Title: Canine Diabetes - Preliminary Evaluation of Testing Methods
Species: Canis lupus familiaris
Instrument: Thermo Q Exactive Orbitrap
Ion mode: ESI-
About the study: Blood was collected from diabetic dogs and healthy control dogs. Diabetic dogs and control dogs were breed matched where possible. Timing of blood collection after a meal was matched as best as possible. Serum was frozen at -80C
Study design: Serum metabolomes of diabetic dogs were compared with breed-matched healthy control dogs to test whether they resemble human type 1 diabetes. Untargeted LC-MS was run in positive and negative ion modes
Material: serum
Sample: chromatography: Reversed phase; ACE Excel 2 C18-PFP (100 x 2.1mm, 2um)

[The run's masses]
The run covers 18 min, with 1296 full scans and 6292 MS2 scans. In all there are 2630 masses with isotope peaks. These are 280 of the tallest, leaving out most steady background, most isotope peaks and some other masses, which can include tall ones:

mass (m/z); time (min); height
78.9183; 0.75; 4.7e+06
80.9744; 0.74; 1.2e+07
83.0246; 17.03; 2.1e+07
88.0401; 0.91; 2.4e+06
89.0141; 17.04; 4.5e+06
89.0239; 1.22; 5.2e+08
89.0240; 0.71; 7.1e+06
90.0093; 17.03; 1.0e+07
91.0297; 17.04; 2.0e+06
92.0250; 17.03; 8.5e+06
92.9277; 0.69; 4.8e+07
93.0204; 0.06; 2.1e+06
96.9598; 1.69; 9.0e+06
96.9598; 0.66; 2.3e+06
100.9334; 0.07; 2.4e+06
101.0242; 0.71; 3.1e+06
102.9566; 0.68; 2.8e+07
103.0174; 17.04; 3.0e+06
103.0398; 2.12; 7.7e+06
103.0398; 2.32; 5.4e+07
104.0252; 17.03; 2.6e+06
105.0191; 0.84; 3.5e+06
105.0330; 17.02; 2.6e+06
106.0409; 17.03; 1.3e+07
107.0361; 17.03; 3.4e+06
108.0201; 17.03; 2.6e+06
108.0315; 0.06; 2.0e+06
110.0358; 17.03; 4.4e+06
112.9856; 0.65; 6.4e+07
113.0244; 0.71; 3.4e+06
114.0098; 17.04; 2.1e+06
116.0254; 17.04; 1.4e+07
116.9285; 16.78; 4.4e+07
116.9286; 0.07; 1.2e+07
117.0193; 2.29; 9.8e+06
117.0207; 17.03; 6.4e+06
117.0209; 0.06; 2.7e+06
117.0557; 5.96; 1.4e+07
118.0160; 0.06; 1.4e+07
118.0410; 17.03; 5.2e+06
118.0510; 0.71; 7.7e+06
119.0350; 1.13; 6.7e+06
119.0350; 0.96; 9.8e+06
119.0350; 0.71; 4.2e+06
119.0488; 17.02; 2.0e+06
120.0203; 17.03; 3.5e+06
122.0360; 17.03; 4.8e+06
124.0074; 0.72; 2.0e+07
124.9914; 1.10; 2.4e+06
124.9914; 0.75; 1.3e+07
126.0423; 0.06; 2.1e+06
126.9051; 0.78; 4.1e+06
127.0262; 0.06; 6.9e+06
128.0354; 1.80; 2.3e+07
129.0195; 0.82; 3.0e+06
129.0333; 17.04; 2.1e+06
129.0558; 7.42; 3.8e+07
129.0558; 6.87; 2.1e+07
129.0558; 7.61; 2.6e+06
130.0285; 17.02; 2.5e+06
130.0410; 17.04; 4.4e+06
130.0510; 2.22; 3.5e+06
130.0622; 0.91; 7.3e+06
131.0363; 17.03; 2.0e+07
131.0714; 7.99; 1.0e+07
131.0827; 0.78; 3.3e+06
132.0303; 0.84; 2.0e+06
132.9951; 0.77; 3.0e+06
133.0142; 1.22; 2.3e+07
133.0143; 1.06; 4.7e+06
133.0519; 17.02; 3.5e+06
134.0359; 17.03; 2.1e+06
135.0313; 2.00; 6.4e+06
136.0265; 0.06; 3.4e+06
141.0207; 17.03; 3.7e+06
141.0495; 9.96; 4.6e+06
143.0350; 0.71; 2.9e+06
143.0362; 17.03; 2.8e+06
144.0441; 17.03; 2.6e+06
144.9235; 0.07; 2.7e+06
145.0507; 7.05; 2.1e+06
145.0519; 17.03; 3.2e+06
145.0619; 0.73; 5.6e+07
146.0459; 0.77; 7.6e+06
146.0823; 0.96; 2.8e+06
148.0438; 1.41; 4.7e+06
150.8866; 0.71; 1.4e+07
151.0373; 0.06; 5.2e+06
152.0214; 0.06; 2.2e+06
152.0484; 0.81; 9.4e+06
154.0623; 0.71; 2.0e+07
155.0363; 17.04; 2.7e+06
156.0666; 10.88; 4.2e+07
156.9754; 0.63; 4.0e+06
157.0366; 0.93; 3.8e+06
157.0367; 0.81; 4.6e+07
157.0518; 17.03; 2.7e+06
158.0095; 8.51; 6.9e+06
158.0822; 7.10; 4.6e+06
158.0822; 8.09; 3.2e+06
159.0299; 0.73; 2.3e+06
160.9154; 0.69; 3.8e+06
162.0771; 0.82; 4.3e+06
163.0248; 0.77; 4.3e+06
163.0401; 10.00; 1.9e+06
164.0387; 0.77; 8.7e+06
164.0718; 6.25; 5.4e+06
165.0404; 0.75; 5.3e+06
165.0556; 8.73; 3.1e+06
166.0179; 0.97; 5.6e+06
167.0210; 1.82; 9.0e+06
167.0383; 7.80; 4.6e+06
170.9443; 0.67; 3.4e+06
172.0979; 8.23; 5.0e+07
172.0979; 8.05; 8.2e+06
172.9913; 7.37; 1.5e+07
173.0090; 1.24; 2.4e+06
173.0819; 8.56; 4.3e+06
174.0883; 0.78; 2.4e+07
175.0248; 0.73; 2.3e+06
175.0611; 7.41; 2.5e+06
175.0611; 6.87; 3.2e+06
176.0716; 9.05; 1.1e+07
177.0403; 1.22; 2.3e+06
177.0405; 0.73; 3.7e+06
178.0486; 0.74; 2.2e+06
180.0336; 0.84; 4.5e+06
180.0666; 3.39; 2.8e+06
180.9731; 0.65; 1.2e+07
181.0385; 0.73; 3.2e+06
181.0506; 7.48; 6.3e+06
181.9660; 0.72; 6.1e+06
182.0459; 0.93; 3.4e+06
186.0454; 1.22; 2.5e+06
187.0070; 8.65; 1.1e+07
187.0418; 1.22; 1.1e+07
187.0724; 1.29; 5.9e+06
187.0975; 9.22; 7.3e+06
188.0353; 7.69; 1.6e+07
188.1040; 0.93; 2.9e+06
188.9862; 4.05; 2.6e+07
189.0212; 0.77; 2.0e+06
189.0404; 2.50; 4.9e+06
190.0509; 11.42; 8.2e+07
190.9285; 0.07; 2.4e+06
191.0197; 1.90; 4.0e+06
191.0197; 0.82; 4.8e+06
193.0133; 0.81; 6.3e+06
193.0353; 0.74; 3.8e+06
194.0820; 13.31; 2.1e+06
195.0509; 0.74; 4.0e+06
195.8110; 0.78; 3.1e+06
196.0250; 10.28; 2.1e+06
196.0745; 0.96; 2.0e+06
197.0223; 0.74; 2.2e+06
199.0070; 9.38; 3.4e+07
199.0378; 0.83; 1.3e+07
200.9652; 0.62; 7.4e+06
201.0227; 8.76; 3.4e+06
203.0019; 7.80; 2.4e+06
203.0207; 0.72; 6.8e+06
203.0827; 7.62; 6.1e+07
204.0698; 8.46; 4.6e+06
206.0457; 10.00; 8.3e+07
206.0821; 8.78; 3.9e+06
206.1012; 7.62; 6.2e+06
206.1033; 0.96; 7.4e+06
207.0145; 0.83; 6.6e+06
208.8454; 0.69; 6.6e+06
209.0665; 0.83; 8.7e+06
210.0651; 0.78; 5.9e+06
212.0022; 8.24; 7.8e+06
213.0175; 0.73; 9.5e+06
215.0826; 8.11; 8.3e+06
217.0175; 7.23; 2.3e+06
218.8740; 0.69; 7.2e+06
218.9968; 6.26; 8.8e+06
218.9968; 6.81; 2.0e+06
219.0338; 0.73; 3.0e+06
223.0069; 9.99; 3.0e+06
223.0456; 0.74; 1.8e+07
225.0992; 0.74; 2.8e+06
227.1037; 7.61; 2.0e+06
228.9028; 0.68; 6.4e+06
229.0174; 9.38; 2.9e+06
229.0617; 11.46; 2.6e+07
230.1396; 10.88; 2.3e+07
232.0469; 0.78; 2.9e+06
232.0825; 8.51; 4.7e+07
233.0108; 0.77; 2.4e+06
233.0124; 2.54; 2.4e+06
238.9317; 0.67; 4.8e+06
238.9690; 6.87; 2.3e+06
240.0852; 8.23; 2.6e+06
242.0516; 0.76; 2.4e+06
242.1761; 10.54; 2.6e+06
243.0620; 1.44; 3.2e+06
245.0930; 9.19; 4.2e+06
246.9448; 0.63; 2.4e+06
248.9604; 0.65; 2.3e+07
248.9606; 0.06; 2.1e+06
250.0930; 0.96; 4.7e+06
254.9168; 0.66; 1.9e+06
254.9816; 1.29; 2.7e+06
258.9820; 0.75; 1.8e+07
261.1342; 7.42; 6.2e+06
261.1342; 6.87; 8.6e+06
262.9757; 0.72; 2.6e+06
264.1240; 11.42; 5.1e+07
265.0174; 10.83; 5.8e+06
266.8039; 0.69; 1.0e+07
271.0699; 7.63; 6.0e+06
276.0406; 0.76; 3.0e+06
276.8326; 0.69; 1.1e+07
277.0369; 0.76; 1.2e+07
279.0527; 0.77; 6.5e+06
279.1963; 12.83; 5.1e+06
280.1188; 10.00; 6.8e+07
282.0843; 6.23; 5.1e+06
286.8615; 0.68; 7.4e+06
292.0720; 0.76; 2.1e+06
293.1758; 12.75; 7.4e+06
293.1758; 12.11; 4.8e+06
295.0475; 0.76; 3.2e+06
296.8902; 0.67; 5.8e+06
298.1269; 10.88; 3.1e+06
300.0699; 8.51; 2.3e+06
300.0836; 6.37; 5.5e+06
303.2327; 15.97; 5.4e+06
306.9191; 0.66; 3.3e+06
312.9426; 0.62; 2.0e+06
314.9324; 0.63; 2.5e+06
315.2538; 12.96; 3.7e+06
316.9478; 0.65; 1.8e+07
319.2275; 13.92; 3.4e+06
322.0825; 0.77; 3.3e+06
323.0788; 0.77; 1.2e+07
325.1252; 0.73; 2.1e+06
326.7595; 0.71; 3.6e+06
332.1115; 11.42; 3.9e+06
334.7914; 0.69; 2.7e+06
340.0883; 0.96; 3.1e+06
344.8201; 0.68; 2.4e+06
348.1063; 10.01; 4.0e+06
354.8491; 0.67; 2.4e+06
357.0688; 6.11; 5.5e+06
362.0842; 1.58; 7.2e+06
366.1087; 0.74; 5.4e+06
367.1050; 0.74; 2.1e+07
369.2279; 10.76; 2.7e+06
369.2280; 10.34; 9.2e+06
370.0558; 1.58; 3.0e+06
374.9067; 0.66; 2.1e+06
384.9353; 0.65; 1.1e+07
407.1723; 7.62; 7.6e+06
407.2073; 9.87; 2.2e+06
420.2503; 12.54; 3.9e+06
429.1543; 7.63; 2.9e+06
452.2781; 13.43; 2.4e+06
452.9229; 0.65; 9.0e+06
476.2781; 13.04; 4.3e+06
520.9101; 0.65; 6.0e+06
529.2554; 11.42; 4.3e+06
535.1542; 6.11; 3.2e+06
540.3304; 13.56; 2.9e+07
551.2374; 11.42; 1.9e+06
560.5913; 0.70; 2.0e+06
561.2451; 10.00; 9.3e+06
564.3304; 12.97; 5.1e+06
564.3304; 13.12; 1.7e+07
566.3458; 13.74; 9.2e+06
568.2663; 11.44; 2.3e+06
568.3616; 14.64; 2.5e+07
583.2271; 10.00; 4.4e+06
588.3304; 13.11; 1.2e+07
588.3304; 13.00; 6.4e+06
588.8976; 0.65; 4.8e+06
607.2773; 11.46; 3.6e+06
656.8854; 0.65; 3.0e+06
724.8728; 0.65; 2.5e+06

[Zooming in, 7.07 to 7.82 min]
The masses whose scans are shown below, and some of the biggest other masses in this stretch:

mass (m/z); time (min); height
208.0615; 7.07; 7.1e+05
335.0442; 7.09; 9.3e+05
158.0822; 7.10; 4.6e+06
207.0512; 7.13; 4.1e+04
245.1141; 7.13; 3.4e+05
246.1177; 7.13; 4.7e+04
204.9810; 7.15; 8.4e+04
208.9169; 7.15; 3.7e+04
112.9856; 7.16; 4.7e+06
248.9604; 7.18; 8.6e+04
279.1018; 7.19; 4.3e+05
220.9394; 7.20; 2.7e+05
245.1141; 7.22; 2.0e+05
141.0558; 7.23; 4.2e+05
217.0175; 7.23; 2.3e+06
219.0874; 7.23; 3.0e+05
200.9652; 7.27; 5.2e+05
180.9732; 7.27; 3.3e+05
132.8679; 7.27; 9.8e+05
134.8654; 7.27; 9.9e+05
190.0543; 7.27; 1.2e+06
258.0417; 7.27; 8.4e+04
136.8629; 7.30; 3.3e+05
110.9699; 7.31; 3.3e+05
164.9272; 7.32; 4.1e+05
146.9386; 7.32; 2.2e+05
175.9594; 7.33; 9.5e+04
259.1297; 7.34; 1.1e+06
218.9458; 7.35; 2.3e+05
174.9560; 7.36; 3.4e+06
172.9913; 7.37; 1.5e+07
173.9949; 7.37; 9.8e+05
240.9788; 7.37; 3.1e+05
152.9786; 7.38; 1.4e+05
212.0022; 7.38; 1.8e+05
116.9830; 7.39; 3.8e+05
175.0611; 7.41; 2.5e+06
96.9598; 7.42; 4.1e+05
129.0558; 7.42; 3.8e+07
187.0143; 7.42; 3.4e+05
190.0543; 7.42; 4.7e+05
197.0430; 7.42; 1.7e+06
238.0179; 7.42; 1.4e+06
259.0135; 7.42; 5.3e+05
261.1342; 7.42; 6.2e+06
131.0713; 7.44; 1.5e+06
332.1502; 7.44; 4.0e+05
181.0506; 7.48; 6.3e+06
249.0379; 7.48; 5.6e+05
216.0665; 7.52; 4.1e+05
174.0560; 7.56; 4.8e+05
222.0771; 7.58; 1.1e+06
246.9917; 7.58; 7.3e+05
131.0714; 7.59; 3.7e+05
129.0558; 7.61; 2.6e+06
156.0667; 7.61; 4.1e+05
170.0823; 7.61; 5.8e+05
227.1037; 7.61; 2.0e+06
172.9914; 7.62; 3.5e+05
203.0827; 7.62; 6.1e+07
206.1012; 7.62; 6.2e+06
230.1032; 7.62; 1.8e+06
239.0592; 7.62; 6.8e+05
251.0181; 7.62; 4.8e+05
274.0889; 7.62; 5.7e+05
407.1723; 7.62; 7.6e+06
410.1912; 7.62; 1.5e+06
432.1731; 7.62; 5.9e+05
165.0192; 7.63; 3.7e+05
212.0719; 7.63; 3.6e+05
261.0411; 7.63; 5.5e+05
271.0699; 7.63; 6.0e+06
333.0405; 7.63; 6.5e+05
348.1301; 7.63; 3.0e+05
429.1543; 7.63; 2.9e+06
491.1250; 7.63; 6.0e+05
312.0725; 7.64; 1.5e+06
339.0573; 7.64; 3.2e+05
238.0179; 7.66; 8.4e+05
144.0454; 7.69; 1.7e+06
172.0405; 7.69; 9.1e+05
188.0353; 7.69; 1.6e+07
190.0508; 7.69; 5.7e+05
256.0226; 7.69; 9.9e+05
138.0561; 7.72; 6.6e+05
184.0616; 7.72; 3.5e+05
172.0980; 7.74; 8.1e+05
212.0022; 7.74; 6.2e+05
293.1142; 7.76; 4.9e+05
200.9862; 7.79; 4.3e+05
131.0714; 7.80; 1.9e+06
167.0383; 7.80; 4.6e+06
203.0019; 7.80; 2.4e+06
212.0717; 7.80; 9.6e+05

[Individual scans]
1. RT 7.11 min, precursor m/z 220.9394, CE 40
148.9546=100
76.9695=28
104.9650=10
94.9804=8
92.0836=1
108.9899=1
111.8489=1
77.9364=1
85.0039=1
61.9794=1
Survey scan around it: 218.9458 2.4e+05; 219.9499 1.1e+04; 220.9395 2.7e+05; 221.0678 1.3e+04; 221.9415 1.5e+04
Reads as inorganic or metal-containing ion.

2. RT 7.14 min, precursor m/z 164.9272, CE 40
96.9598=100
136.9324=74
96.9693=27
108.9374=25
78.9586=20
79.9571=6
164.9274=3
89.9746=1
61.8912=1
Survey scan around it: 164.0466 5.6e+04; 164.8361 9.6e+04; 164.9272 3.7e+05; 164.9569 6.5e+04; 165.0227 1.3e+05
Reads as inorganic or metal-containing ion.

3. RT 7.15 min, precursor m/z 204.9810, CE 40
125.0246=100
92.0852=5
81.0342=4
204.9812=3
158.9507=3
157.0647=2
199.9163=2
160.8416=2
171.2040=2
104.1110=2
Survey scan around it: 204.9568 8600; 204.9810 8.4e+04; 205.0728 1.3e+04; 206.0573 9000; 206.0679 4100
Ion formula C6H5O6S-; adduct and structure open.
Annotated peaks: 204.9812 = precursor; 125.0246 = C6H5O3- loss of SO3; 81.0342 = C5H5O- loss of CO5S

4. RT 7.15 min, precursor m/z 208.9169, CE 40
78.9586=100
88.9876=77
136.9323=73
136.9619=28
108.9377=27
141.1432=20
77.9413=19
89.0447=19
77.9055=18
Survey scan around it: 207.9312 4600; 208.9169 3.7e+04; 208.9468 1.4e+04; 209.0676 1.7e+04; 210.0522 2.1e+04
Reads as inorganic or metal-containing ion. The spectrum may be mixed.

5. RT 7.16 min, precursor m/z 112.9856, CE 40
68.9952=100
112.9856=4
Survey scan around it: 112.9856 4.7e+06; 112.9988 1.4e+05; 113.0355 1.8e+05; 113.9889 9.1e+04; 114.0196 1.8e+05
Likely Trifluoroacetic acid, O=C(O)C(F)(F)F (C2HF3O2, [M-H]-). Class: Carboxylic acids and derivatives. A better scan would help confirm this.
Annotated peaks: 112.9856 = precursor; 68.9952 = CF3- loss of CO2
Possible structures for C2HF3O2 [M-H]- (probability): 0.77 Trifluoroacetic acid, O=C(O)C(F)(F)F; 0.23 other

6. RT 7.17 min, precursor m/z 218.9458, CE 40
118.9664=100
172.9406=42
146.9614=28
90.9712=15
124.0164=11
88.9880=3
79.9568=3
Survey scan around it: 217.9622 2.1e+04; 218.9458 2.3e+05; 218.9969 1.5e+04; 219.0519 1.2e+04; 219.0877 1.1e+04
Reads as inorganic or metal-containing ion.

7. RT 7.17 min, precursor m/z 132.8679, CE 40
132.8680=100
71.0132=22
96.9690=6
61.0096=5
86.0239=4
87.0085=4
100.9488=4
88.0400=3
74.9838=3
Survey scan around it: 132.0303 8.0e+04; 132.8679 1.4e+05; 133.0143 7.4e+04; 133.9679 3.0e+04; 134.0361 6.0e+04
Unknown.

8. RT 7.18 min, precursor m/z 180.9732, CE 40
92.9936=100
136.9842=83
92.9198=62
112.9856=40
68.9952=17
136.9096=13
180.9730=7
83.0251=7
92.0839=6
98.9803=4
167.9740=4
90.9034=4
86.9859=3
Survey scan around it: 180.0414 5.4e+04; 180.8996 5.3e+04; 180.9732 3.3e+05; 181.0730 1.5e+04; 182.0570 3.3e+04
Reads as inorganic or metal-containing ion.

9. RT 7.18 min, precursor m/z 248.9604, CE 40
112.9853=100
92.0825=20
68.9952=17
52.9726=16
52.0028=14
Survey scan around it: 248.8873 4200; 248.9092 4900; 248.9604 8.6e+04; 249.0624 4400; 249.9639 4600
Reads as inorganic or metal-containing ion. A better scan would help confirm this.

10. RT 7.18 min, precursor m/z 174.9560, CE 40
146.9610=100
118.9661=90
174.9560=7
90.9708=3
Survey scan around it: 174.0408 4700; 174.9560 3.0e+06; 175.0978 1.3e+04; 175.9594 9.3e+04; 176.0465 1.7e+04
Likely calcium adduct ion: CaC3H3O6-.

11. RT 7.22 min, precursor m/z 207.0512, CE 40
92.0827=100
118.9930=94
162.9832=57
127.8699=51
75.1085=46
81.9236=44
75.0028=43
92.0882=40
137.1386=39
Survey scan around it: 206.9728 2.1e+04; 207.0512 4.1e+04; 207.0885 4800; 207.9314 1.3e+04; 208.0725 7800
Ion formula C7H11O7-; adduct and structure open. A better scan would help confirm this. Some main peaks are unassigned, so the spectrum may be mixed.

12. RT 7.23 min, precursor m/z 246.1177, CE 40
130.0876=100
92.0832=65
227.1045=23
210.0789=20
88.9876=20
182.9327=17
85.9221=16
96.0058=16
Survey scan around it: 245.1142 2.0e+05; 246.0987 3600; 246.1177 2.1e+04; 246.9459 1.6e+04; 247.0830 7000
Ion C10H17N2O5-, likely [M-H]- of C10H18N2O5; structure open. Class: Carboxylic acids and derivatives. What was isolated is the M+1 isotope of that ion.

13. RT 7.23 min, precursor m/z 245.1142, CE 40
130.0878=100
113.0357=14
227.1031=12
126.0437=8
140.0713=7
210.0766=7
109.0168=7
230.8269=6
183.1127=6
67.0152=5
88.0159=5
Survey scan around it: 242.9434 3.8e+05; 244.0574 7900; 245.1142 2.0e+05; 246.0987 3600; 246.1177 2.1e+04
Ion C10H17N2O5-, likely [M-H]- of C10H18N2O5; structure open. Class: Carboxylic acids and derivatives.
Annotated peaks: 227.1031 = C10H15N2O4- loss of H2O; 210.0766 = C10H12NO4- loss of H2O + NH3; 140.0713 = C7H10NO2- loss of C3H7NO3; 130.0878 = C6H12NO2- loss of C4H5NO3; 113.0357 = C4H5N2O2- loss of C6H12O3
Possible structures for C10H18N2O5 [M-H]- (probability): 0.16 aspartylleucine, CC(C)CC(NC(=O)C(N)CC(=O)O)C(=O)O; 0.14 Asp-Ile, CCC(C)C(NC(=O)C(N)CC(=O)O)C(=O)O; 0.70 other

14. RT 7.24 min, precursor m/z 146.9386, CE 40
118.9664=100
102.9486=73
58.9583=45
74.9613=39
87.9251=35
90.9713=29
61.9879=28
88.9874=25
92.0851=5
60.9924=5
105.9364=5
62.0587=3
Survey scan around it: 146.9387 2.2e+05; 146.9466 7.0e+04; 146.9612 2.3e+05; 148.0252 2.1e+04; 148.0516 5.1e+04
Reads as inorganic or metal-containing ion. The spectrum may be mixed.

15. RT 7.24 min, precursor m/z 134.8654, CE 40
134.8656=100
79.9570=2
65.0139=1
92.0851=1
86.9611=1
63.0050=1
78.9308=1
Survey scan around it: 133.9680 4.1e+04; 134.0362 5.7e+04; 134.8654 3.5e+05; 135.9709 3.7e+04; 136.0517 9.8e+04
Reads as inorganic or metal-containing ion. A better scan would help confirm this.

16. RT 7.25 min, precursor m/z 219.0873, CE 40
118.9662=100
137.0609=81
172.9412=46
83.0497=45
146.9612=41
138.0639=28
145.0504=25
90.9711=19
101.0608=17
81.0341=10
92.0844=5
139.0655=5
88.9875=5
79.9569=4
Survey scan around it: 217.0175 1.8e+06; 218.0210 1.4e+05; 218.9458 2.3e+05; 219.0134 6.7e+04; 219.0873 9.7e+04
Ion formula C9H15O6-; adduct and structure open. Some main peaks are unassigned, so the spectrum may be mixed. The spectrum may be mixed.

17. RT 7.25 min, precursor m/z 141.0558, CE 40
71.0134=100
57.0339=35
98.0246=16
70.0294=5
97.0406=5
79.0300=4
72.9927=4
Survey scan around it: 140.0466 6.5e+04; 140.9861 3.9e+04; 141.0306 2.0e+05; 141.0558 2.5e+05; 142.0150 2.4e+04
Ion C7H9O3-, likely [M-H]- of C7H10O3; structure open.
Annotated peaks: 72.9927 = C2HO3- loss of C5H8; 71.0134 = C3H3O2- loss of C4H6O; 57.0339 = C3H5O- loss of C4H4O2

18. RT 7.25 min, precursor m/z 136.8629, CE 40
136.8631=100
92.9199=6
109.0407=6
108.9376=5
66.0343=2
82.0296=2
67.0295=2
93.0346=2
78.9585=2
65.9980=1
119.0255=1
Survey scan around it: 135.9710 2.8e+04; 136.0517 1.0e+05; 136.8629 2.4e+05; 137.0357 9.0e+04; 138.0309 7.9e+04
Not annotated.

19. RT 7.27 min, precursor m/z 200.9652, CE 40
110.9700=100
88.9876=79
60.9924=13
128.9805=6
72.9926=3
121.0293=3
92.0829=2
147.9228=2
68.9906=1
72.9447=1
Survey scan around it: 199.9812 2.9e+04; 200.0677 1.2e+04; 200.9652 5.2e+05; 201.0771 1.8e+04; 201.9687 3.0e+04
Reads as inorganic or metal-containing ion.

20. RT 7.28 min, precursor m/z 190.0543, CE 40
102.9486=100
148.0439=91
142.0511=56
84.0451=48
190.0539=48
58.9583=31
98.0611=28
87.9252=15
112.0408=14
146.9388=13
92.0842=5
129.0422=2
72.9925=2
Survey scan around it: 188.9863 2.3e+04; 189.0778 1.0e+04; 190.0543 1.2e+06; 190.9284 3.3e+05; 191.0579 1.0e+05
Ion formula C7H12NO3S-; adduct and structure open. Class: Carboxylic acids and derivatives.
Annotated peaks: 190.0539 = precursor; 148.0439 = C5H10NO2S- loss of C2H2O; 142.0511 = C6H8NO3- loss of CH4S; 112.0408 = C5H6NO2- loss of C2H6OS; 98.0611 = C5H8NO- loss of C2H4O2S; 84.0451 = C4H6NO- loss of C3H6O2S

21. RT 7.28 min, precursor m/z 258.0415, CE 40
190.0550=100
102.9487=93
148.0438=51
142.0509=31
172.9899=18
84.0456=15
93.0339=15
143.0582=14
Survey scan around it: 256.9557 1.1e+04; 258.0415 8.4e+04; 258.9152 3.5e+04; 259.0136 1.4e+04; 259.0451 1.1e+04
Likely N-acetyl-dl-methionine, CSCCC(NC(C)=O)C(=O)O (C7H13NO3S, [M-H+HCOONa]-). This ion alone may not settle the call.
Annotated peaks: 190.0550 = C7H12NO3S- loss of CHNaO2; 172.9899 = C4H6NaO4S- loss of C4H7NO; 148.0438 = C5H10NO2S- loss of C3H3NaO3; 142.0509 = C6H8NO3- loss of C2H5NaO2S; 93.0339 = C6H5O-; 84.0456 = C4H6NO- loss of C4H7NaO4S

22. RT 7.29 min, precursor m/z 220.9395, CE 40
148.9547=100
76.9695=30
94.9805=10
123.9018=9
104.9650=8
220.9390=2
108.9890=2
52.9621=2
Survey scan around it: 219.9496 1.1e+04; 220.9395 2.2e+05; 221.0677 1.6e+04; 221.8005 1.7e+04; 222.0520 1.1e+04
Reads as inorganic or metal-containing ion.

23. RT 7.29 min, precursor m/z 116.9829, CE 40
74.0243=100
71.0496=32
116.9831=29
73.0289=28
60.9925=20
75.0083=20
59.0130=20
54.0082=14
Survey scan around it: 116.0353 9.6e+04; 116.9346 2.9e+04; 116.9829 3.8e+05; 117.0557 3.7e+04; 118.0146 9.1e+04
Ion C3HO5-, likely [M-H]- of C3H2O5; structure open. Some main peaks are unassigned, so the spectrum may be mixed.

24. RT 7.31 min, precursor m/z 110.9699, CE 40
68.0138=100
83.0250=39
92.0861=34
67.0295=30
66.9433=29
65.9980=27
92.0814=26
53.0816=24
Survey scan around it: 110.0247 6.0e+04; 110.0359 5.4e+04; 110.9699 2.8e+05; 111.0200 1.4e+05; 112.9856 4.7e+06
No confident match or formula.

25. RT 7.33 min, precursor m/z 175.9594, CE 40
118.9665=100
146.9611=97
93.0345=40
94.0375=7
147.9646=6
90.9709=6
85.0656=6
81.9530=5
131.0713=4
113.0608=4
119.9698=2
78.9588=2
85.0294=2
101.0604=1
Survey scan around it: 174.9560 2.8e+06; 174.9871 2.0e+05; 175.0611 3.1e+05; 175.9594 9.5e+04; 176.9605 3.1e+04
Reads as inorganic or metal-containing ion.

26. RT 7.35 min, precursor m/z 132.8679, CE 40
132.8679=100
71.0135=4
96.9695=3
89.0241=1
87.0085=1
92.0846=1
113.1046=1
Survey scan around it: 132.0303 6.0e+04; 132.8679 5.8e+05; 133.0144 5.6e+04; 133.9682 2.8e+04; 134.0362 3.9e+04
Not annotated.

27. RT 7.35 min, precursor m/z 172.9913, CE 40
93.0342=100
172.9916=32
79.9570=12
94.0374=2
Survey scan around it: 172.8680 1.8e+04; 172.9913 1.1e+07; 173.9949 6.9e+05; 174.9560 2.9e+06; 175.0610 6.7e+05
C6H6O4S, seen as [M-H]-; assigned to Phenylsulfate, O=S(=O)(O)Oc1ccccc1. Class: Organic sulfuric acids and derivatives.
Annotated peaks: 172.9916 = precursor; 93.0342 = C6H5O- loss of SO3
Possible structures for C6H6O4S [M-H]- (probability): 0.94 Phenylsulfate, O=S(=O)(O)Oc1ccccc1; 0.06 other

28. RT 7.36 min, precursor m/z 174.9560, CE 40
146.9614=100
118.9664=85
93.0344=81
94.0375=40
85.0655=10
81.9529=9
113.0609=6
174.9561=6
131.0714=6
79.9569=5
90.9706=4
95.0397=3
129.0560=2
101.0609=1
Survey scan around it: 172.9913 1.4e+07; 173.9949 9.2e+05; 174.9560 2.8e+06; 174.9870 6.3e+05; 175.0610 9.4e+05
Reads as inorganic or metal-containing ion.

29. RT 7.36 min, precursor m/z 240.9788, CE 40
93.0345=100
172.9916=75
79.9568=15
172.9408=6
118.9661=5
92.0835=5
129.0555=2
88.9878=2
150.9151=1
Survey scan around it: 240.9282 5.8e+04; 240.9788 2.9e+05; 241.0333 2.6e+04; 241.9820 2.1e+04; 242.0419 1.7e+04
Comes out with scan 27, and the two masses fit one molecule, C6H6O4S, as [M-H]- there and [M-H+HCOONa]- here. Likely Phenylsulfate, O=S(=O)(O)Oc1ccccc1 (C6H6O4S, [M-H+HCOONa]-). This ion alone may not settle the call.
Annotated peaks: 172.9916 = C6H5O4S- loss of CHNaO2; 93.0345 = C6H5O- loss of CHNaO5S

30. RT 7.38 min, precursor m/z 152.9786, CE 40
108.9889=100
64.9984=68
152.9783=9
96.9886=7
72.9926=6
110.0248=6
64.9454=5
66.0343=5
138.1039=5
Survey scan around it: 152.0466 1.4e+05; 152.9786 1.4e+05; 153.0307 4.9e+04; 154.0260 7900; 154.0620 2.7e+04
Reads as inorganic or metal-containing ion. A better scan would help confirm this.

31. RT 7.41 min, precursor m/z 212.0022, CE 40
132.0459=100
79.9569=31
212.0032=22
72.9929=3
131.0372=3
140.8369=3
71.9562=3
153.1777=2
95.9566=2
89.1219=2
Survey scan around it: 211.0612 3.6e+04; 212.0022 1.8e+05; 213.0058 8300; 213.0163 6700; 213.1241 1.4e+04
Ion C8H6NO4S-, likely [M-H]- of C8H7NO4S; structure open. Class: Organic sulfuric acids and derivatives. A better scan would help confirm this.
Annotated peaks: 212.0032 = precursor; 132.0459 = C8H6NO- loss of SO3
Possible structures for C8H7NO4S [M-H]- (probability): 0.43 Indoxyl sulfate, O=S(=O)(O)Oc1c[nH]c2ccccc12; 0.57 other

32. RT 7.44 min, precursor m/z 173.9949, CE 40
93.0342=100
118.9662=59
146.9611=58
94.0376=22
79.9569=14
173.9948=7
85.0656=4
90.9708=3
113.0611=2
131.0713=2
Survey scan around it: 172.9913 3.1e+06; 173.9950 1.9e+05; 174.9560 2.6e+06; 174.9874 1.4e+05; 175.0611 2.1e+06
Ion formula C6H5O4S-; adduct and structure open. What was isolated is the M+1 isotope of that ion.

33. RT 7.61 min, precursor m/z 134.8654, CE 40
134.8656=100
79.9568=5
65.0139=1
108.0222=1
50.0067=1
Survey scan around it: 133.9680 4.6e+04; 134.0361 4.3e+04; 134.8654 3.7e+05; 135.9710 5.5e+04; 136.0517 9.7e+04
Reads as inorganic or metal-containing ion.

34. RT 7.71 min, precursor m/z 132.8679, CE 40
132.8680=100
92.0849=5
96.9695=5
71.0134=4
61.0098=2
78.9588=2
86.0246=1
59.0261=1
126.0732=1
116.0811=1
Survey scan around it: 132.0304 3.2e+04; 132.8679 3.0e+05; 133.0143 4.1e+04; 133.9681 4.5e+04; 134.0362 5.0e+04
No annotation.

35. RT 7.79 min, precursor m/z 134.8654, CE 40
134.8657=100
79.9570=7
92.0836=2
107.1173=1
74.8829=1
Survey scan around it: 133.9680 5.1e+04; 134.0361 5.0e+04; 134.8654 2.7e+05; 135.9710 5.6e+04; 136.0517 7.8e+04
Reads as inorganic or metal-containing ion.

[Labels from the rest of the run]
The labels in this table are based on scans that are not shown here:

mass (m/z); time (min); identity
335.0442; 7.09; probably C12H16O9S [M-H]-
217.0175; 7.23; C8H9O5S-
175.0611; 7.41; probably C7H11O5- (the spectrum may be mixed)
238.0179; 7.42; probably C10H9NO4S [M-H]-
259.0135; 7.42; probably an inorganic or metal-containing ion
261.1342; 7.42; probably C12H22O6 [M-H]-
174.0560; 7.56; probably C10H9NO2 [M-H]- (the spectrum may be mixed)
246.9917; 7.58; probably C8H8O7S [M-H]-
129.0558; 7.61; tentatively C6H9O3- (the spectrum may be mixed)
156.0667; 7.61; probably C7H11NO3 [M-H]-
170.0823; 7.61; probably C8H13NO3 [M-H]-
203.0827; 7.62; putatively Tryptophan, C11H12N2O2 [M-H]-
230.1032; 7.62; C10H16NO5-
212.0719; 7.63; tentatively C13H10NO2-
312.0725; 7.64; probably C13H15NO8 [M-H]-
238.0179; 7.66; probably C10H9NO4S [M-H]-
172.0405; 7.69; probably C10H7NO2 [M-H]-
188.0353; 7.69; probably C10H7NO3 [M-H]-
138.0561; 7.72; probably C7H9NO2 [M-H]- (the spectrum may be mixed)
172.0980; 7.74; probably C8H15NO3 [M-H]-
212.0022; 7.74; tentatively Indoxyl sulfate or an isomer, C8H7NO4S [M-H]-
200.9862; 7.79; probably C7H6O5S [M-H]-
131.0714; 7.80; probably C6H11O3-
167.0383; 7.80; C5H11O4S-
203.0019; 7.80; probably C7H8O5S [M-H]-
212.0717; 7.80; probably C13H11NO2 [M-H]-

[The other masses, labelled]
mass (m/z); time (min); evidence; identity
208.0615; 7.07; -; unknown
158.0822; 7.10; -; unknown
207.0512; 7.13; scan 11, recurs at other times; probably C7H11O7- (the spectrum may be mixed) (perhaps background, or a peak's tail)
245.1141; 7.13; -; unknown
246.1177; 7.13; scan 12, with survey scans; probably an isotope peak of 245.1141
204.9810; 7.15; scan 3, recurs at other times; C6H5O6S- (perhaps background, or a peak's tail)
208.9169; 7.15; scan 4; probably an inorganic or metal-containing ion
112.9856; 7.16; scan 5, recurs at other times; likely Trifluoroacetic acid, C2HF3O2 [M-H]-, usually a lab contaminant (perhaps background, or a peak's tail)
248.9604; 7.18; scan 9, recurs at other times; probably an inorganic or metal-containing ion (perhaps background, or a peak's tail)
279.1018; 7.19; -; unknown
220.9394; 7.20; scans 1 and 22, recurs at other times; probably an inorganic or metal-containing ion (perhaps background, or a peak's tail)
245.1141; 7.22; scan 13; probably C10H18N2O5 [M-H]-
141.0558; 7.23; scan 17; probably C7H10O3 [M-H]-
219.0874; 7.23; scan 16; probably C9H15O6- (the spectrum may be mixed)
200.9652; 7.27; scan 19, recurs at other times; probably an inorganic or metal-containing ion (perhaps background, or a peak's tail)
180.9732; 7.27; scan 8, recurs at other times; probably an inorganic or metal-containing ion (perhaps background, or a peak's tail)
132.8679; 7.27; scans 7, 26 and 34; unknown
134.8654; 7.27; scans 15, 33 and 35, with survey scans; probably an isotope peak of 132.8679
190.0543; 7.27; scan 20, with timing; probably [M-H]- of the molecule that gives 258.0417 (likely N-acetyl-dl-methionine)
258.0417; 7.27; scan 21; likely N-acetyl-dl-methionine, C7H13NO3S [M-H+HCOONa]-
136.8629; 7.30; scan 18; unknown
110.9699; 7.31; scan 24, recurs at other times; unknown (perhaps background, or a peak's tail)
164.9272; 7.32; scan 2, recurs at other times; probably an inorganic or metal-containing ion (perhaps background, or a peak's tail)
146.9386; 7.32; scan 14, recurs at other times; probably an inorganic or metal-containing ion (perhaps background, or a peak's tail)
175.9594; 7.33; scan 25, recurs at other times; probably an inorganic or metal-containing ion (perhaps background, or a peak's tail)
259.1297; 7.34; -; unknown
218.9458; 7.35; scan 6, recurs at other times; probably an inorganic or metal-containing ion (perhaps background, or a peak's tail)
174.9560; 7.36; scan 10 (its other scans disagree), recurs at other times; probably a calcium adduct ion (perhaps background, or a peak's tail)
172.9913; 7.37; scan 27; Phenylsulfate, C6H6O4S [M-H]-
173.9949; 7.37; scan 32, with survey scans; probably an isotope peak of 172.9913
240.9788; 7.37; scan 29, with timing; probably [M-H+HCOONa]- of the molecule that gives 172.9913 (Phenylsulfate)
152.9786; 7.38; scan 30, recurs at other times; probably an inorganic or metal-containing ion (perhaps background, or a peak's tail)
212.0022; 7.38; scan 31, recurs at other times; probably C8H7NO4S [M-H]- (perhaps background, or a peak's tail)
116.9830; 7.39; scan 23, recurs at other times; probably C3H2O5 [M-H]- (the spectrum may be mixed) (perhaps background, or a peak's tail)
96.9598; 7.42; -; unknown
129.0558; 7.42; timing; probably [M-H]- of the molecule that gives 175.0611 (C6H10O3)
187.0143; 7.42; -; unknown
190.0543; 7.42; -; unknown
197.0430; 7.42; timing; probably [M-H+HCOONa]- of the molecule that gives 175.0611 (C6H10O3)
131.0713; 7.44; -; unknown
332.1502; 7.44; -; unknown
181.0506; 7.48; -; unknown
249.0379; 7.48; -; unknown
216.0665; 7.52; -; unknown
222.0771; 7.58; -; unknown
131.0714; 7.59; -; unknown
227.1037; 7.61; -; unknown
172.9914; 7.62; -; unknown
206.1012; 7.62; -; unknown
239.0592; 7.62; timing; probably [M+Cl]- of the molecule that gives 203.0827 (putatively Tryptophan)
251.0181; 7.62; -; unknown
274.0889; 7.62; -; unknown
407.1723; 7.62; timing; probably [2M-H]- of the molecule that gives 203.0827 (putatively Tryptophan)
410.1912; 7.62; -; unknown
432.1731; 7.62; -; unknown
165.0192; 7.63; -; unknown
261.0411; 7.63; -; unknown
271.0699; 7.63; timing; probably [M-H+HCOONa]- of the molecule that gives 203.0827 (putatively Tryptophan)
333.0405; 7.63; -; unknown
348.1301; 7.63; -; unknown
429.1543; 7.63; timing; probably [2M+Na-2H]- of the molecule that gives 203.0827 (putatively Tryptophan)
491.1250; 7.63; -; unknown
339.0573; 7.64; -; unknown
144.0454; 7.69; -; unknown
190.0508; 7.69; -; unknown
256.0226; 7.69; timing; probably [M-H+HCOONa]- of the molecule that gives 188.0353 (C10H7NO3)
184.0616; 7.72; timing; probably [M+HCOO]- of the molecule that gives 138.0561 (C7H9NO2)
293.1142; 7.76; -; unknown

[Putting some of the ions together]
- At 7.27 min, 2 masses probably come from one molecule, likely N-acetyl-dl-methionine (C7H13NO3S): 258.0417 [M-H+HCOONa]- and 190.0543 [M-H]-.
- At 7.37 min, 2 masses probably come from one molecule, Phenylsulfate (C6H6O4S): 172.9913 [M-H]- and 240.9788 [M-H+HCOONa]-.
- At 7.41 min, 3 masses probably come from one molecule, C6H10O3: 175.0611 [M+HCOO]-, 129.0558 [M-H]- and 197.0430 [M-H+HCOONa]-.
- At 7.62 min, 5 masses probably come from one molecule, putatively Tryptophan (C11H12N2O2): 203.0827 [M-H]-, 239.0592 [M+Cl]-, 271.0699 [M-H+HCOONa]-, 407.1723 [2M-H]- and 429.1543 [2M+Na-2H]-.
- At 7.69 min, 2 masses probably come from one molecule, C10H7NO3: 188.0353 [M-H]- and 256.0226 [M-H+HCOONa]-.
- At 7.72 min, 2 masses probably come from one molecule, C7H9NO2: 138.0561 [M-H]- and 184.0616 [M+HCOO]-.